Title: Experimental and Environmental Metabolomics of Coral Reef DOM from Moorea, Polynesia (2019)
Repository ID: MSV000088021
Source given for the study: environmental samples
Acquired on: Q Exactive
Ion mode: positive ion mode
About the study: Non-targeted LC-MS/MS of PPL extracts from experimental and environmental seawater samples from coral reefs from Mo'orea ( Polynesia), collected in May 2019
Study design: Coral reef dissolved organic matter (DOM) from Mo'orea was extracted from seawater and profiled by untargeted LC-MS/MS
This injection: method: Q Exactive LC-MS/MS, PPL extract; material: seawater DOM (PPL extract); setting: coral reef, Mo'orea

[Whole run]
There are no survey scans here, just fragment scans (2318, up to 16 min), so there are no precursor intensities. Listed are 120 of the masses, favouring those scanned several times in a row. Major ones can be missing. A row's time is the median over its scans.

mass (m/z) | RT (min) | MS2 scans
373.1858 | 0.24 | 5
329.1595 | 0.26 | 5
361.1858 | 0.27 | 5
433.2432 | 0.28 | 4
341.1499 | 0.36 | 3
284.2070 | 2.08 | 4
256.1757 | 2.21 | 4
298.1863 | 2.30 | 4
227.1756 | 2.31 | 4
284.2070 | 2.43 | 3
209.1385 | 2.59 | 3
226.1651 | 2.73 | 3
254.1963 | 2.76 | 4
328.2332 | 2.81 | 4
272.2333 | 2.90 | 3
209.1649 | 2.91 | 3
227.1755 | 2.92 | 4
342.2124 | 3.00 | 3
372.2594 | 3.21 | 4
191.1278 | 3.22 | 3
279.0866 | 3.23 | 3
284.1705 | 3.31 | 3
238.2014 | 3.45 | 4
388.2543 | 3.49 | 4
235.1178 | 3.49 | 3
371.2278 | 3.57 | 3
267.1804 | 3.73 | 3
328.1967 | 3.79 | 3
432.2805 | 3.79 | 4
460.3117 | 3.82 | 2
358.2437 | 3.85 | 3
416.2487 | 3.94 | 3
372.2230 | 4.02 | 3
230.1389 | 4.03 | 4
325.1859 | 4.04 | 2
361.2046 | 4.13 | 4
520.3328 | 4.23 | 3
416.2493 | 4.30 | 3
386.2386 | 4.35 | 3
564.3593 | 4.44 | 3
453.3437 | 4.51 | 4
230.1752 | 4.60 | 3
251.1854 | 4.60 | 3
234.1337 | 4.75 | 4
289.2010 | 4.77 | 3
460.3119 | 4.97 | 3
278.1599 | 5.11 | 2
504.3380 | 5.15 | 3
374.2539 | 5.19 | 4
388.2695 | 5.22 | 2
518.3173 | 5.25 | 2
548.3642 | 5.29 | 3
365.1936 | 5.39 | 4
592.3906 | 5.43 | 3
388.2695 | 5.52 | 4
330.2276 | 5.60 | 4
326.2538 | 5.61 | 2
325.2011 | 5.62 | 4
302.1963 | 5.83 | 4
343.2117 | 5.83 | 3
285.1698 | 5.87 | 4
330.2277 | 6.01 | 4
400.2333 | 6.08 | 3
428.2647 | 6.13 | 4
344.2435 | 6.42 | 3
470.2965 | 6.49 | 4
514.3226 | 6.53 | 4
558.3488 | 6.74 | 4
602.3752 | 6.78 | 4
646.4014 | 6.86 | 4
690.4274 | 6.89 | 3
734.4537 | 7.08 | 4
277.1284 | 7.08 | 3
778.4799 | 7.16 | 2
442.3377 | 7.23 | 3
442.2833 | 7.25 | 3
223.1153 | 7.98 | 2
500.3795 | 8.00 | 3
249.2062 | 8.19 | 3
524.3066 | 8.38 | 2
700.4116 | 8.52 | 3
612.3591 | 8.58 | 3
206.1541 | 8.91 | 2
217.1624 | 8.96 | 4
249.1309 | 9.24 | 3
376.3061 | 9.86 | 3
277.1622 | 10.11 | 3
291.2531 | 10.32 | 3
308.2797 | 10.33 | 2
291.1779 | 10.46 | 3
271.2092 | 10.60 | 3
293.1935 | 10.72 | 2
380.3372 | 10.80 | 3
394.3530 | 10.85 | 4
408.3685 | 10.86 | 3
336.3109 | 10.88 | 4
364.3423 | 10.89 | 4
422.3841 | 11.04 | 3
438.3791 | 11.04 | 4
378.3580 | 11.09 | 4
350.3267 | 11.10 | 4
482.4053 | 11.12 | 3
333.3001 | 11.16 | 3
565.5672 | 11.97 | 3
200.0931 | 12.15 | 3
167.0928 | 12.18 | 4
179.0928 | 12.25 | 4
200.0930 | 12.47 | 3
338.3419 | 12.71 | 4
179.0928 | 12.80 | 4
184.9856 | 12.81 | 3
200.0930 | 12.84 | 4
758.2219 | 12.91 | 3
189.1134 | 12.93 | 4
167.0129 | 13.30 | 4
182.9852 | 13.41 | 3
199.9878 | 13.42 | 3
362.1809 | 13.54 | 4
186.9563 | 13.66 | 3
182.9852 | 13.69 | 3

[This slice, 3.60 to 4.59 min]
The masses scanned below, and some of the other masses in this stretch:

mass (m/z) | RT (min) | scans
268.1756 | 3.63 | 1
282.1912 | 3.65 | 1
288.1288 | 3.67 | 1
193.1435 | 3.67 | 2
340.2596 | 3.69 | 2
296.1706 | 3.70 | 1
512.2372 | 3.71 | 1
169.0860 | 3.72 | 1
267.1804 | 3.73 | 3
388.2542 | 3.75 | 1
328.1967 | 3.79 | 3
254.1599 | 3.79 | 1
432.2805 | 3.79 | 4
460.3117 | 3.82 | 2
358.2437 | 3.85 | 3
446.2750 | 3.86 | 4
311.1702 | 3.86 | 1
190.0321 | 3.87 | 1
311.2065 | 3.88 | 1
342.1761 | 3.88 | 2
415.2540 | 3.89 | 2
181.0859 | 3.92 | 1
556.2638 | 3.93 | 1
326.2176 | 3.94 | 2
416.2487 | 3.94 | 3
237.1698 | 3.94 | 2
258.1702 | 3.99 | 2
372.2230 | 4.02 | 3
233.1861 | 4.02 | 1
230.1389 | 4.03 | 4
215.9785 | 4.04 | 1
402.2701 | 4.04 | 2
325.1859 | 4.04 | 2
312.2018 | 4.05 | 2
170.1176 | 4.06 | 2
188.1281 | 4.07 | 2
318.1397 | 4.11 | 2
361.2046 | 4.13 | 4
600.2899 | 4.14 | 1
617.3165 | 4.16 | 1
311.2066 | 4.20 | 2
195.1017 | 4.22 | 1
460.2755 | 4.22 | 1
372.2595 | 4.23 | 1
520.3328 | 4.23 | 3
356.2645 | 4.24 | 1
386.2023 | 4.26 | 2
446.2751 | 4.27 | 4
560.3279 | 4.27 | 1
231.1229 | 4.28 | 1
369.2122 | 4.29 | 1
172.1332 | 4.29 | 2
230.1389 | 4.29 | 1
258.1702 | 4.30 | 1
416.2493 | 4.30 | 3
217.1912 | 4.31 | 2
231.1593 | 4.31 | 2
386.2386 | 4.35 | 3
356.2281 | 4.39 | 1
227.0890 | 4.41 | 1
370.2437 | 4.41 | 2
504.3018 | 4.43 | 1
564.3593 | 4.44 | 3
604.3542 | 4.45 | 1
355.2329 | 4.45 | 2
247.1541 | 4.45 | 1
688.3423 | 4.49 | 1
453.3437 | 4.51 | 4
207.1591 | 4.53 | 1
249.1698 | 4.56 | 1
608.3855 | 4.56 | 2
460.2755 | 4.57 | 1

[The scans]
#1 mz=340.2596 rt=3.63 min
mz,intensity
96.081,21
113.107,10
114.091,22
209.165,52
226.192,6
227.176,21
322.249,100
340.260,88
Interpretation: [M+H]+ of C18H33N3O3, probably O=C1CCCCCNC(=O)CCCCCNC(=O)CCCCCN1.
Chance of each structure for C18H33N3O3 [M+H]+: O=C1CCCCCNC(=O)CCCCCNC(=O)CCCCCN1: 0.75; something else: 0.25
Peak formulas, by exact mass: 96.081 C6H10N+; 113.107 C6H13N2+; 114.091 C6H12NO+; 209.165 C12H21N2O+; 226.192 C12H24N3O+; 227.176 C12H23N2O2+; 322.249 C18H32N3O2+ (H2O lost); 340.260 C18H34N3O3+ precursor

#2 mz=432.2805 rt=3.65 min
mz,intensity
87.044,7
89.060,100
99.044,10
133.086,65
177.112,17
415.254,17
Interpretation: [M+NH4]+ of C18H38O10, probably Nonaethylene glycol, OCCOCCOCCOCCOCCOCCOCCOCCOCCO. Class: Organooxygen compounds.
Chance of each structure for C18H38O10 [M+NH4]+: Nonaethylene glycol, OCCOCCOCCOCCOCCOCCOCCOCCOCCO: 0.88; something else: 0.12
Peak formulas, by exact mass: 87.044 C4H7O2+; 89.060 C4H9O2+ from *CCOCCO; 99.044 C5H7O2+; 133.086 C6H13O3+ from *CCOCCOCCO; 177.112 C8H17O4+ from *CCOCCOCCOCCO; 415.254 C18H39O10+ (NH3 lost)

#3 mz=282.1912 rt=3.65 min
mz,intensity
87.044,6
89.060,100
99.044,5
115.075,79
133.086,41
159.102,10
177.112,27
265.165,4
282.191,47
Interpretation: Ion C12H28NO6+, likely [M+NH4]+ of C12H24O6; structure open.
Chance of each structure for C12H24O6 [M+NH4]+: 18-Crown-6, C1COCCOCCOCCOCCOCCO1: 0.11; something else: 0.89
Peak formulas, by exact mass: 87.044 C4H7O2+; 89.060 C4H9O2+; 99.044 C5H7O2+; 115.075 C6H11O2+; 133.086 C6H13O3+; 177.112 C8H17O4+; 265.165 C12H25O6+ (NH3 lost); 282.191 C12H28NO6+ precursor

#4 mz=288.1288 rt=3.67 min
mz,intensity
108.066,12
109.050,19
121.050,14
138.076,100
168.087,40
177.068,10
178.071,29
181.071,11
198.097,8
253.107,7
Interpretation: Tentative formulas, best first: C9H22NO9+ 0.66. Assuming C9H22NO9+: fragments: 198.097 C6H16NO6+, 181.071 C6H13O6+, 178.071 C6H12NO5+, 168.087 C5H14NO5+, 121.050 C4H9O4+, 109.050 C3H9O4+. Mass differences fit C6H12O6 to 108.066.

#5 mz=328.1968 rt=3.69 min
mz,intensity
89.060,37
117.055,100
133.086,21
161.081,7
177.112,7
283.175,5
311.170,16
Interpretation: [M+NH4]+ of C13H26O8, probably COC(=O)COCCOCCOCCOCCOCCO. Class: Carboxylic acids and derivatives.
Chance of each structure for C13H26O8 [M+NH4]+: COC(=O)COCCOCCOCCOCCOCCO: 0.73; something else: 0.27
Peak formulas, by exact mass: 89.060 C4H9O2+ from *CCOCCO; 117.055 C5H9O3+; 133.086 C6H13O3+ from *CCOCCOCCO; 161.081 C7H13O4+; 177.112 C8H17O4+ from *CCOCCOCCOCCO; 283.175 C12H27O7+ (CH3NO lost); 311.170 C13H27O8+ (NH3 lost)

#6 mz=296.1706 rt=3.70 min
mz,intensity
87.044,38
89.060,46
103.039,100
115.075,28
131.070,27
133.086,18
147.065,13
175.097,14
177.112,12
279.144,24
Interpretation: Tentatively 1,4,7,10,13,16-hexaoxacyclooctadecan-2-one, O=C1COCCOCCOCCOCCOCCO1 or a related isomer (C12H22O7, [M+NH4]+).
Chance of each structure for C12H22O7 [M+NH4]+: 1,4,7,10,13,16-hexaoxacyclooctadecan-2-one, O=C1COCCOCCOCCOCCOCCO1: 0.27; something else: 0.73
Peak formulas, by exact mass: 87.044 C4H7O2+; 89.060 C4H9O2+; 103.039 C4H7O3+; 115.075 C6H11O2+; 131.070 C6H11O3+; 133.086 C6H13O3+; 147.065 C6H11O4+; 175.097 C8H15O4+; 177.112 C8H17O4+; 279.144 C12H23O7+ (NH3 lost)

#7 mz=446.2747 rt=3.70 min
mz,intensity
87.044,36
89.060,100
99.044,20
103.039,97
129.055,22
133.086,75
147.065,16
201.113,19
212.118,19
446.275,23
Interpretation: Tentative composition C22H40NO8+. A better scan would help confirm this.
Peak formulas, by exact mass: 87.044 C4H7O2+; 89.060 C4H9O2+; 99.044 C5H7O2+; 103.039 C4H7O3+; 129.055 C6H9O3+; 133.086 C6H13O3+; 147.065 C6H11O4+; 201.113 C10H17O4+; 446.275 C22H40NO8+ precursor

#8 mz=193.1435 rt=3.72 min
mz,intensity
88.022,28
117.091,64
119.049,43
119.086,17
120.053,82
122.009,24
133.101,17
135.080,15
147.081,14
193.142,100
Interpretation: Fragments with one fitting formula: 117.091 C6H13O2+.

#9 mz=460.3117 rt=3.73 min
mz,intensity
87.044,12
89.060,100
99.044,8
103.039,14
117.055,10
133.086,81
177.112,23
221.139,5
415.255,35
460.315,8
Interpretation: Ion C20H46NO10+, likely [M+NH4]+ of C20H42O10; structure open. Class: Organooxygen compounds.
Chance of each structure for C20H42O10 [M+NH4]+: PEG-10EO, CCOCCOCCOCCOCCOCCOCCOCCOCCOCCO: 0.54; something else: 0.46
Peak formulas, by exact mass: 87.044 C4H7O2+; 89.060 C4H9O2+; 99.044 C5H7O2+; 103.039 C4H7O3+; 117.055 C5H9O3+; 133.086 C6H13O3+; 177.112 C8H17O4+; 221.139 C10H21O5+; 415.255 C18H39O10+ (C2H7N lost); 460.315 C20H46NO10+ precursor

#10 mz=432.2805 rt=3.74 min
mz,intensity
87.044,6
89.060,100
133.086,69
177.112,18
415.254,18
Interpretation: [M+NH4]+ of C18H38O10, probably Nonaethylene glycol, OCCOCCOCCOCCOCCOCCOCCOCCOCCO. Class: Organooxygen compounds.
Chance of each structure for C18H38O10 [M+NH4]+: Nonaethylene glycol, OCCOCCOCCOCCOCCOCCOCCOCCOCCO: 0.88; something else: 0.12
Peak formulas, by exact mass: 87.044 C4H7O2+; 89.060 C4H9O2+ from *CCOCCO; 133.086 C6H13O3+ from *CCOCCOCCO; 177.112 C8H17O4+ from *CCOCCOCCOCCO; 415.254 C18H39O10+ (NH3 lost)

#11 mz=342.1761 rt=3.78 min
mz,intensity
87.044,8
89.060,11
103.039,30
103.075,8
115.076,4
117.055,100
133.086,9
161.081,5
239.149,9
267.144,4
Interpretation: Tentatively COC(=O)COCCOCCOCCOCCOCC(=O)O (C13H24O9, [M+NH4]+). Class: Carboxylic acids and derivatives.
Chance of each structure for C13H24O9 [M+NH4]+: COC(=O)COCCOCCOCCOCCOCC(=O)O: 0.58; something else: 0.42
Peak formulas, by exact mass: 87.044 C4H7O2+; 89.060 C4H9O2+; 103.039 C4H7O3+; 103.075 C5H11O2+; 115.076 C6H11O2+; 117.055 C5H9O3+; 133.086 C6H13O3+; 161.081 C7H13O4+; 239.149 C10H23O6+; 267.144 C11H23O7+ (C2H5NO2 lost)

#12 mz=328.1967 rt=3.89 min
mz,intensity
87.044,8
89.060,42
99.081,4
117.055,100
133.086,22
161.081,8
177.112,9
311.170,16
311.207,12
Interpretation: Ion C13H30NO8+, likely [M+NH4]+ of C13H26O8; structure open.
Chance of each structure for C13H26O8 [M+NH4]+: O=COCCOCCOCCOCCOCCOCCO: 0.45; COC(=O)COCCOCCOCCOCCOCCO: 0.11; something else: 0.44
Peak formulas, by exact mass: 87.044 C4H7O2+; 89.060 C4H9O2+; 99.081 C6H11O+; 117.055 C5H9O3+; 133.086 C6H13O3+; 161.081 C7H13O4+; 177.112 C8H17O4+; 311.170 C13H27O8+ (NH3 lost)

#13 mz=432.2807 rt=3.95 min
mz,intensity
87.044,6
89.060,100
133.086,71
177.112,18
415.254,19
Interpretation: [M+NH4]+ of C18H38O10, probably Nonaethylene glycol, OCCOCCOCCOCCOCCOCCOCCOCCOCCO.
Chance of each structure for C18H38O10 [M+NH4]+: Nonaethylene glycol, OCCOCCOCCOCCOCCOCCOCCOCCOCCO: 0.88; something else: 0.12
Peak formulas, by exact mass: 87.044 C4H7O2+; 89.060 C4H9O2+ from *CCOCCO; 133.086 C6H13O3+ from *CCOCCOCCO; 177.112 C8H17O4+ from *CCOCCOCCOCCO; 415.254 C18H39O10+ (NH3 lost)

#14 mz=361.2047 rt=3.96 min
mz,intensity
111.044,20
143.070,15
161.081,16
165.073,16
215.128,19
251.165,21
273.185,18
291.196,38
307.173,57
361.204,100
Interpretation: Tentative formulas, best first: C18H33O5S+ 0.35. Mass differences fit 3 H2O to 307.173. Fragments with one fitting formula: 161.081 C7H13O4+, 143.070 C7H11O3+, 111.044 C6H7O2+.

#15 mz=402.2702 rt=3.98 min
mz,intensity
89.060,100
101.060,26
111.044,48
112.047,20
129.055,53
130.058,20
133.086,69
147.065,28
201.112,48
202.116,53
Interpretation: Ion C17H40NO9+, likely [M+NH4]+ of C17H36O9; structure open. Class: Organooxygen compounds. A better scan would help confirm this.
Peak formulas, by exact mass: 89.060 C4H9O2+; 101.060 C5H9O2+; 111.044 C6H7O2+; 129.055 C6H9O3+; 133.086 C6H13O3+; 147.065 C6H11O4+; 201.112 C10H17O4+

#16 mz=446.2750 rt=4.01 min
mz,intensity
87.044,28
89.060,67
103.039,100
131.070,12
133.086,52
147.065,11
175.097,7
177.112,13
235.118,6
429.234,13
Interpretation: Tentative composition C22H40NO8+. A better scan would help confirm this.
Peak formulas, by exact mass: 87.044 C4H7O2+; 89.060 C4H9O2+; 103.039 C4H7O3+; 131.070 C6H11O3+; 133.086 C6H13O3+; 147.065 C6H11O4+; 175.097 C8H15O4+; 177.112 C8H17O4+; 235.118 C10H19O6+

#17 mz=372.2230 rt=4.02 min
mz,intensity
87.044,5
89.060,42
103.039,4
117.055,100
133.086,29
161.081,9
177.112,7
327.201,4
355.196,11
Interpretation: [M+NH4]+ of C15H30O9, probably COC(=O)COCCOCCOCCOCCOCCOCCO. Class: Carboxylic acids and derivatives.
Chance of each structure for C15H30O9 [M+NH4]+: COC(=O)COCCOCCOCCOCCOCCOCCO: 0.73; O=C(O)CCOCCOCCOCCOCCOCCOCCO: 0.05; something else: 0.22
Peak formulas, by exact mass: 87.044 C4H7O2+; 89.060 C4H9O2+ from *CCOCCO; 103.039 C4H7O3+; 117.055 C5H9O3+; 133.086 C6H13O3+ from *CCOCCOCCO; 161.081 C7H13O4+; 177.112 C8H17O4+ from *CCOCCOCCOCCO; 327.201 C14H31O8+ (CH3NO lost); 355.196 C15H31O9+ (NH3 lost)

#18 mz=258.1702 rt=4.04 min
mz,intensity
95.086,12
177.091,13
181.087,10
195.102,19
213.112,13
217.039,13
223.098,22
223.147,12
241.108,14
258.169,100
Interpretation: Tentative composition C13H24NO4+.
Peak formulas, by exact mass: 95.086 C7H11+; 177.091 C11H13O2+; 181.087 C10H13O3+; 195.102 C11H15O3+; 213.112 C11H17O4+ (C2H7N lost); 258.169 C13H24NO4+ precursor

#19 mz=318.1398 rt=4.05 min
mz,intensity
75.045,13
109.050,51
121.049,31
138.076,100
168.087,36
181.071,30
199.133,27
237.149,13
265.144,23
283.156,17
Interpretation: Tentative formulas, best first: C10H24NO10+ 0.39. Mass differences fit C6H12O6 to 138.076. Fragments with one fitting formula: 121.049 C4H9O4+, 109.050 C3H9O4+.

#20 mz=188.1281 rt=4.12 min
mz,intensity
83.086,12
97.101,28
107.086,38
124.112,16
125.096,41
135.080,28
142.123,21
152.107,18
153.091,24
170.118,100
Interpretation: Tentatively 9-amino-9-oxononanoic acid, NC(=O)CCCCCCCC(=O)O (C9H17NO3, [M+H]+).
Chance of each structure for C9H17NO3 [M+H]+: 9-amino-9-oxononanoic acid, NC(=O)CCCCCCCC(=O)O: 0.53; 8-amino-7-oxononanoic acid, CC(N)C(=O)CCCCCC(=O)O: 0.07; 8-amino-2-methyl-8-oxooctanoic acid, CC(CCCCCC(N)=O)C(=O)O: 0.05; something else: 0.35
Peak formulas, by exact mass: 83.086 C6H11+; 97.101 C7H13+ (C2H5NO3 lost); 107.086 C8H11+; 124.112 C8H14N+ (CH2O2 + H2O lost); 125.096 C8H13O+ (CH5NO2 lost); 135.080 C9H11O+ (2 H2O + NH3 lost); 142.123 C8H16NO+ (CH2O2 lost); 152.107 C9H14NO+ (2 H2O lost); 153.091 C9H13O2+ (H2O + NH3 lost); 170.118 C9H16NO2+ (H2O lost)

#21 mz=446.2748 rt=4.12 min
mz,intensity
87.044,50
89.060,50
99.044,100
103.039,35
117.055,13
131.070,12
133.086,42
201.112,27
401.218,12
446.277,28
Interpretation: Tentative composition C22H40NO8+.
Peak formulas, by exact mass: 87.044 C4H7O2+; 89.060 C4H9O2+; 99.044 C5H7O2+; 103.039 C4H7O3+; 117.055 C5H9O3+; 131.070 C6H11O3+; 133.086 C6H13O3+; 201.112 C10H17O4+; 401.218 C20H33O8+ (C2H7N lost); 446.277 C22H40NO8+ precursor

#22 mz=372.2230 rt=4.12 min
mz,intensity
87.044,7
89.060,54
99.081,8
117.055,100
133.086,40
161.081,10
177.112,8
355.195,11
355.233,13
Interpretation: [M+NH4]+ of C15H30O9, probably COC(=O)COCCOCCOCCOCCOCCOCCO.
Chance of each structure for C15H30O9 [M+NH4]+: COC(=O)COCCOCCOCCOCCOCCOCCO: 0.73; O=C(O)CCOCCOCCOCCOCCOCCOCCO: 0.05; something else: 0.22
Peak formulas, by exact mass: 87.044 C4H7O2+; 89.060 C4H9O2+ from *CCOCCO; 99.081 C6H11O+; 117.055 C5H9O3+; 133.086 C6H13O3+ from *CCOCCOCCO; 161.081 C7H13O4+; 177.112 C8H17O4+ from *CCOCCOCCOCCO

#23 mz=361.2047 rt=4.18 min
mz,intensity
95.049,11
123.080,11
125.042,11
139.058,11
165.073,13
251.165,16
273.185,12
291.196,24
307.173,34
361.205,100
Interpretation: Tentative formulas, best first: C18H33O5S+ 0.43. Mass differences fit 3 H2O to 307.173. Fragments with one fitting formula: 123.080 C8H11O+, 95.049 C6H7O+.

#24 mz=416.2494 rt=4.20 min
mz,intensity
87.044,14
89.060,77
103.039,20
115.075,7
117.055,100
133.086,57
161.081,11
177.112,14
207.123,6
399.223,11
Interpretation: Tentatively COC(=O)COCCOCCOCCOCCOCCOCCOCCO (C17H34O10, [M+NH4]+). Class: Carboxylic acids and derivatives.
Chance of each structure for C17H34O10 [M+NH4]+: COC(=O)COCCOCCOCCOCCOCCOCCOCCO: 0.68; O=C(O)CCOCCOCCOCCOCCOCCOCCOCCO: 0.04; something else: 0.28
Peak formulas, by exact mass: 87.044 C4H7O2+; 89.060 C4H9O2+; 103.039 C4H7O3+; 115.075 C6H11O2+; 117.055 C5H9O3+; 133.086 C6H13O3+; 161.081 C7H13O4+; 177.112 C8H17O4+; 207.123 C9H19O5+; 399.223 C17H35O10+ (NH3 lost)

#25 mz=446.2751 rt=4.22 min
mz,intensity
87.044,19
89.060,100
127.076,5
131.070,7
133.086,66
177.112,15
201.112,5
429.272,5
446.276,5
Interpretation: Tentative composition C22H40NO8+.
Peak formulas, by exact mass: 87.044 C4H7O2+; 89.060 C4H9O2+; 127.076 C7H11O2+; 131.070 C6H11O3+; 133.086 C6H13O3+; 177.112 C8H17O4+; 201.112 C10H17O4+; 446.276 C22H40NO8+ precursor

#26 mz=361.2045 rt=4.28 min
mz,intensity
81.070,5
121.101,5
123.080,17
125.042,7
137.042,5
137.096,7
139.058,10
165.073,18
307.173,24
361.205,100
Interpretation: Tentative formulas, best first: C18H33O5S+ 0.49. Mass differences fit 3 H2O to 307.173. Fragments with one fitting formula: 137.096 C9H13O+, 123.080 C8H11O+, 121.101 C9H13+, 81.070 C6H9+.

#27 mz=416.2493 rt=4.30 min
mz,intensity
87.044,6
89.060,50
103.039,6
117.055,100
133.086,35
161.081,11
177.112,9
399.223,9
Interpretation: Tentatively COC(=O)COCCOCCOCCOCCOCCOCCOCCO (C17H34O10, [M+NH4]+). Class: Carboxylic acids and derivatives.
Chance of each structure for C17H34O10 [M+NH4]+: COC(=O)COCCOCCOCCOCCOCCOCCOCCO: 0.70; O=C(O)CCOCCOCCOCCOCCOCCOCCOCCO: 0.04; something else: 0.26
Peak formulas, by exact mass: 87.044 C4H7O2+; 89.060 C4H9O2+; 103.039 C4H7O3+; 117.055 C5H9O3+; 133.086 C6H13O3+; 161.081 C7H13O4+; 177.112 C8H17O4+; 399.223 C17H35O10+ (NH3 lost)

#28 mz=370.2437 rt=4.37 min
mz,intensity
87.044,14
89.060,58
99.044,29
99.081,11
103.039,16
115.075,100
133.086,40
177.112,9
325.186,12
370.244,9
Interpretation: Ion C16H36NO8+, likely [M+NH4]+ of C16H32O8; structure open.
Peak formulas, by exact mass: 87.044 C4H7O2+; 89.060 C4H9O2+; 99.044 C5H7O2+; 99.081 C6H11O+; 103.039 C4H7O3+; 115.075 C6H11O2+; 133.086 C6H13O3+; 177.112 C8H17O4+; 325.186 C14H29O8+ (C2H7N lost); 370.244 C16H36NO8+ precursor

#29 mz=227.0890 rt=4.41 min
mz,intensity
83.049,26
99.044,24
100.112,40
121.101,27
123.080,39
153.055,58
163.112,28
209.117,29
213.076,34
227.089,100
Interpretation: Tentative composition C9H16NaO5+. The call may need more than this one scan.
Peak formulas, by exact mass: 83.049 C5H7O+; 99.044 C5H7O2+; 123.080 C8H11O+; 153.055 C8H9O3+; 227.089 C9H16NaO5+ precursor

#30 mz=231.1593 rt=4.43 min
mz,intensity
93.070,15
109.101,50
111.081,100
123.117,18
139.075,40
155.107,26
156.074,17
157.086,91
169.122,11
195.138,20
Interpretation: Ion C12H23O4+, likely [M+H]+ of C12H22O4; structure open.
Peak formulas, by exact mass: 93.070 C7H9+; 109.101 C8H13+; 111.081 C7H11O+; 123.117 C9H15+; 155.107 C9H15O2+ (C3H8O2 lost); 157.086 C8H13O3+ (C4H10O lost); 169.122 C10H17O2+ (C2H6O2 lost); 195.138 C12H19O2+ (2 H2O lost)

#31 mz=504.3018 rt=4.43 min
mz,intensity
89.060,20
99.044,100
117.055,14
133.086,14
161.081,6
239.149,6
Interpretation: Ion C21H46NO12+, likely [M+NH4]+ of C21H42O12; structure open. Class: Carboxylic acids and derivatives.
Chance of each structure for C21H42O12 [M+NH4]+: O=C(O)CCOCCOCCOCCOCCOCCOCCOCCOCCOCCO: 0.26; O=C(CCOCCOCCOCCOCCOCCOCCOCCOCCO)OCCO (in silico): 0.07; something else: 0.67
Peak formulas, by exact mass: 89.060 C4H9O2+; 99.044 C5H7O2+; 117.055 C5H9O3+; 133.086 C6H13O3+; 161.081 C7H13O4+; 239.149 C10H23O6+

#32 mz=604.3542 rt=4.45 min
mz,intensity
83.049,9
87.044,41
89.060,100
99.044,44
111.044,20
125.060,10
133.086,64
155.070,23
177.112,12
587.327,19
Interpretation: Ion C26H54NO14+, likely [M+NH4]+ of C26H50O14; structure open.
Peak formulas, by exact mass: 83.049 C5H7O+; 87.044 C4H7O2+; 89.060 C4H9O2+; 99.044 C5H7O2+; 111.044 C6H7O2+; 125.060 C7H9O2+; 133.086 C6H13O3+; 155.070 C8H11O3+; 177.112 C8H17O4+; 587.327 C26H51O14+ (NH3 lost)

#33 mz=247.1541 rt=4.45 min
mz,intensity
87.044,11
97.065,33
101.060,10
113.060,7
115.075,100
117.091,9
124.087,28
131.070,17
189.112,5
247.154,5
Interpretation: The ion is C12H23O5+.
Peak formulas, by exact mass: 87.044 C4H7O2+; 97.065 C6H9O+; 101.060 C5H9O2+; 113.060 C6H9O2+; 115.075 C6H11O2+; 117.091 C6H13O2+; 131.070 C6H11O3+; 189.112 C9H17O4+ (C3H6O lost); 247.154 C12H23O5+ precursor

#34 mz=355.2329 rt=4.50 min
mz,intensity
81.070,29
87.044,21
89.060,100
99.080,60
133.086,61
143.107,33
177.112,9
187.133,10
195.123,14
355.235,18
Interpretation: Ion C16H35O8+, likely [M+H]+ of C16H34O8; structure open. Class: Organooxygen compounds.
Chance of each structure for C16H34O8 [M+H]+: CCC(CO)(COCCOCCO)COCCOCCOCCO (in silico): 0.15; something else: 0.85
Peak formulas, by exact mass: 81.070 C6H9+; 87.044 C4H7O2+; 89.060 C4H9O2+; 99.080 C6H11O+; 133.086 C6H13O3+; 143.107 C8H15O2+; 177.112 C8H17O4+; 187.133 C10H19O3+; 195.123 C8H19O5+; 355.235 C16H35O8+ precursor

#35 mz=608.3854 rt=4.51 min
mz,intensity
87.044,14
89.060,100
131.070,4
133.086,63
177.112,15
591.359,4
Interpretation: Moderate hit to HO-PEG13-OH, C(COCCO)OCCOCCOCCOCCOCCOCCOCCOCCOCCOCCOCCO; C26H54O14 as [M+NH4]+. The formula is firmer than the structure.
Peak formulas, by exact mass: 87.044 C4H7O2+; 89.060 C4H9O2+; 133.086 C6H13O3+; 177.112 C8H17O4+

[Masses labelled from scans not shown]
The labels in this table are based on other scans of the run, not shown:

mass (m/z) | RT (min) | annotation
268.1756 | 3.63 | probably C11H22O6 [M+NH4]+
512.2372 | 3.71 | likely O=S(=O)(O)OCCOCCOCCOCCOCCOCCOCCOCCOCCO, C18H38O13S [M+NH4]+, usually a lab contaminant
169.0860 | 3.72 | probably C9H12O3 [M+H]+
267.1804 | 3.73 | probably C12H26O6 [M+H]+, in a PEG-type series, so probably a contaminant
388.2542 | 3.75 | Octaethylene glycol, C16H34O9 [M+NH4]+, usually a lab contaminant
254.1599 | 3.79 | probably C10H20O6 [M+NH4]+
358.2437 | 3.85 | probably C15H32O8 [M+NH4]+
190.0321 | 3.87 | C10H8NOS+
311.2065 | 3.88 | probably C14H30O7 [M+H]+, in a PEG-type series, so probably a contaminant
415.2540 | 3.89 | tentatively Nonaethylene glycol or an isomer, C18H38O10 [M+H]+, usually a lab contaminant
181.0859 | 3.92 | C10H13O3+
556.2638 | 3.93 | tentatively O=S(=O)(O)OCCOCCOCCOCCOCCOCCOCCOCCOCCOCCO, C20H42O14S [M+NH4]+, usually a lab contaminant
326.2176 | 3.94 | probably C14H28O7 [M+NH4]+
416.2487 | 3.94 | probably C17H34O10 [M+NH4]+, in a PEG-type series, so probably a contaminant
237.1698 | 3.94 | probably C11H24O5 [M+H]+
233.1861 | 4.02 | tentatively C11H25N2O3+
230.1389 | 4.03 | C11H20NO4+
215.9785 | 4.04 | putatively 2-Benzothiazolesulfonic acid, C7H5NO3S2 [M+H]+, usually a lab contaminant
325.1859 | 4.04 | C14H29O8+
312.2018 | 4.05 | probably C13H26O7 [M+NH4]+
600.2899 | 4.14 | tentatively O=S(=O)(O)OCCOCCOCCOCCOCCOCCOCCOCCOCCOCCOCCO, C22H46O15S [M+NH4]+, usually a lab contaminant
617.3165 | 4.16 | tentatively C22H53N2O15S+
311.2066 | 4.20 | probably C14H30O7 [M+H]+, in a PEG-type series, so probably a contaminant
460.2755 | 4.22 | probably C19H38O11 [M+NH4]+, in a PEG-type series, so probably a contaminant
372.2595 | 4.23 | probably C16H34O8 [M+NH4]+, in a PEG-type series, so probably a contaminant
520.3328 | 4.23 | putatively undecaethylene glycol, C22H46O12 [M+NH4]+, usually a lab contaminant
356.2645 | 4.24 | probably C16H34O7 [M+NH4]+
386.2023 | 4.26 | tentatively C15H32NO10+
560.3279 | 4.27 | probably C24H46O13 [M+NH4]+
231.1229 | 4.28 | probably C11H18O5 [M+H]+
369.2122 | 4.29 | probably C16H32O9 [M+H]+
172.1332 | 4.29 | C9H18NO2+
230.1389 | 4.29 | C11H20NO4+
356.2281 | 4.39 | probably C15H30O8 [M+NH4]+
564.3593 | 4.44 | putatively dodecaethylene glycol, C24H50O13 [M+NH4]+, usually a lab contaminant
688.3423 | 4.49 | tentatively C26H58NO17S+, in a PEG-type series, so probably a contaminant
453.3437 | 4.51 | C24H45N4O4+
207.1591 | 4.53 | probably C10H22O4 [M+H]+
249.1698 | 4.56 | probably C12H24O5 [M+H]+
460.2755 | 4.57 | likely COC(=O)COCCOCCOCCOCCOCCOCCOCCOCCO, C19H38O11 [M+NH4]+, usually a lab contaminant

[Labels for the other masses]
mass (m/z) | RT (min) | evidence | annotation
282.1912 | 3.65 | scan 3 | probably C12H24O6 [M+NH4]+
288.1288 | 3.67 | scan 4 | unknown
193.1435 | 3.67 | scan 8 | unknown
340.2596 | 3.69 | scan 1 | likely O=C1CCCCCNC(=O)CCCCCNC(=O)CCCCCN1, C18H33N3O3 [M+H]+, usually a lab contaminant
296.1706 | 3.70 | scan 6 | tentatively 1,4,7,10,13,16-hexaoxacyclooctadecan-2-one or an isomer, C12H22O7 [M+NH4]+, usually a lab contaminant
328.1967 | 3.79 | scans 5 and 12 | likely COC(=O)COCCOCCOCCOCCOCCO, C13H26O8 [M+NH4]+, usually a lab contaminant
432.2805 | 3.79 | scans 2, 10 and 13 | likely Nonaethylene glycol, C18H38O10 [M+NH4]+, usually a lab contaminant
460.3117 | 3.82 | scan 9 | probably C20H42O10 [M+NH4]+, in a PEG-type series, so probably a contaminant
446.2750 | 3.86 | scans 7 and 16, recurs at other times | tentatively C22H40NO8+ (perhaps background, or a peak's tail)
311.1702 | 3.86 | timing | probably [M+H]+ of the molecule that gives 328.1967 (likely COC(=O)COCCOCCOCCOCCOCCO), usually a lab contaminant
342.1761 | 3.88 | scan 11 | tentatively COC(=O)COCCOCCOCCOCCOCC(=O)O, C13H24O9 [M+NH4]+, usually a lab contaminant
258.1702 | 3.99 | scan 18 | tentatively C13H24NO4+
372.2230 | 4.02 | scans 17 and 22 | likely COC(=O)COCCOCCOCCOCCOCCOCCO, C15H30O9 [M+NH4]+, usually a lab contaminant
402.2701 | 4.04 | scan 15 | probably C17H36O9 [M+NH4]+
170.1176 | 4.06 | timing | probably [M+H-H2O]+ of the molecule that gives 188.1281 (tentatively 9-amino-9-oxononanoic acid)
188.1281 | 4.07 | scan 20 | tentatively 9-amino-9-oxononanoic acid, C9H17NO3 [M+H]+
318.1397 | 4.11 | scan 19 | unknown
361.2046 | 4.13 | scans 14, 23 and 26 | unknown
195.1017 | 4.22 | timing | probably [M+H-2H2O]+ of the molecule that gives 231.1229 (C11H18O5)
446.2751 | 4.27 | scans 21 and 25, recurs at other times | tentatively C22H40NO8+ (perhaps background, or a peak's tail)
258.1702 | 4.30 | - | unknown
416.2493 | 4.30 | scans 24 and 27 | tentatively COC(=O)COCCOCCOCCOCCOCCOCCOCCO, C17H34O10 [M+NH4]+, usually a lab contaminant
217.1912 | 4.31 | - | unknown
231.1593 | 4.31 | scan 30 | probably C12H22O4 [M+H]+
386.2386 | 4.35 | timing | probably [M+NH4]+ of the molecule that gives 369.2122 (C16H32O9)
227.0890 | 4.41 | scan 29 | tentatively C9H16NaO5+
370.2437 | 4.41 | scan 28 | probably C16H32O8 [M+NH4]+
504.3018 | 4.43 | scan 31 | probably C21H42O12 [M+NH4]+, in a PEG-type series, so probably a contaminant
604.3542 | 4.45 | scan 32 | probably C26H50O14 [M+NH4]+
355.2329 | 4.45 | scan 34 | probably C16H34O8 [M+H]+, in a PEG-type series, so probably a contaminant
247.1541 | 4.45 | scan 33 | C12H23O5+
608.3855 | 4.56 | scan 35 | tentatively HO-PEG13-OH or an isomer, C26H54O14 [M+NH4]+, usually a lab contaminant

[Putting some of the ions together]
- At 3.79 min, 2 masses probably come from one molecule, likely COC(=O)COCCOCCOCCOCCOCCO (C13H26O8), usually a lab contaminant: 328.1967 [M+NH4]+ and 311.1702 [M+H]+.
- At 4.07 min, 2 masses probably come from one molecule, tentatively 9-amino-9-oxononanoic acid (C9H17NO3): 188.1281 [M+H]+ and 170.1176 [M+H-H2O]+.
- At 4.28 min, 2 masses probably come from one molecule, C11H18O5: 231.1229 [M+H]+ and 195.1017 [M+H-2H2O]+.
- At 4.29 min, 2 masses probably come from one molecule, C16H32O9: 369.2122 [M+H]+ and 386.2386 [M+NH4]+.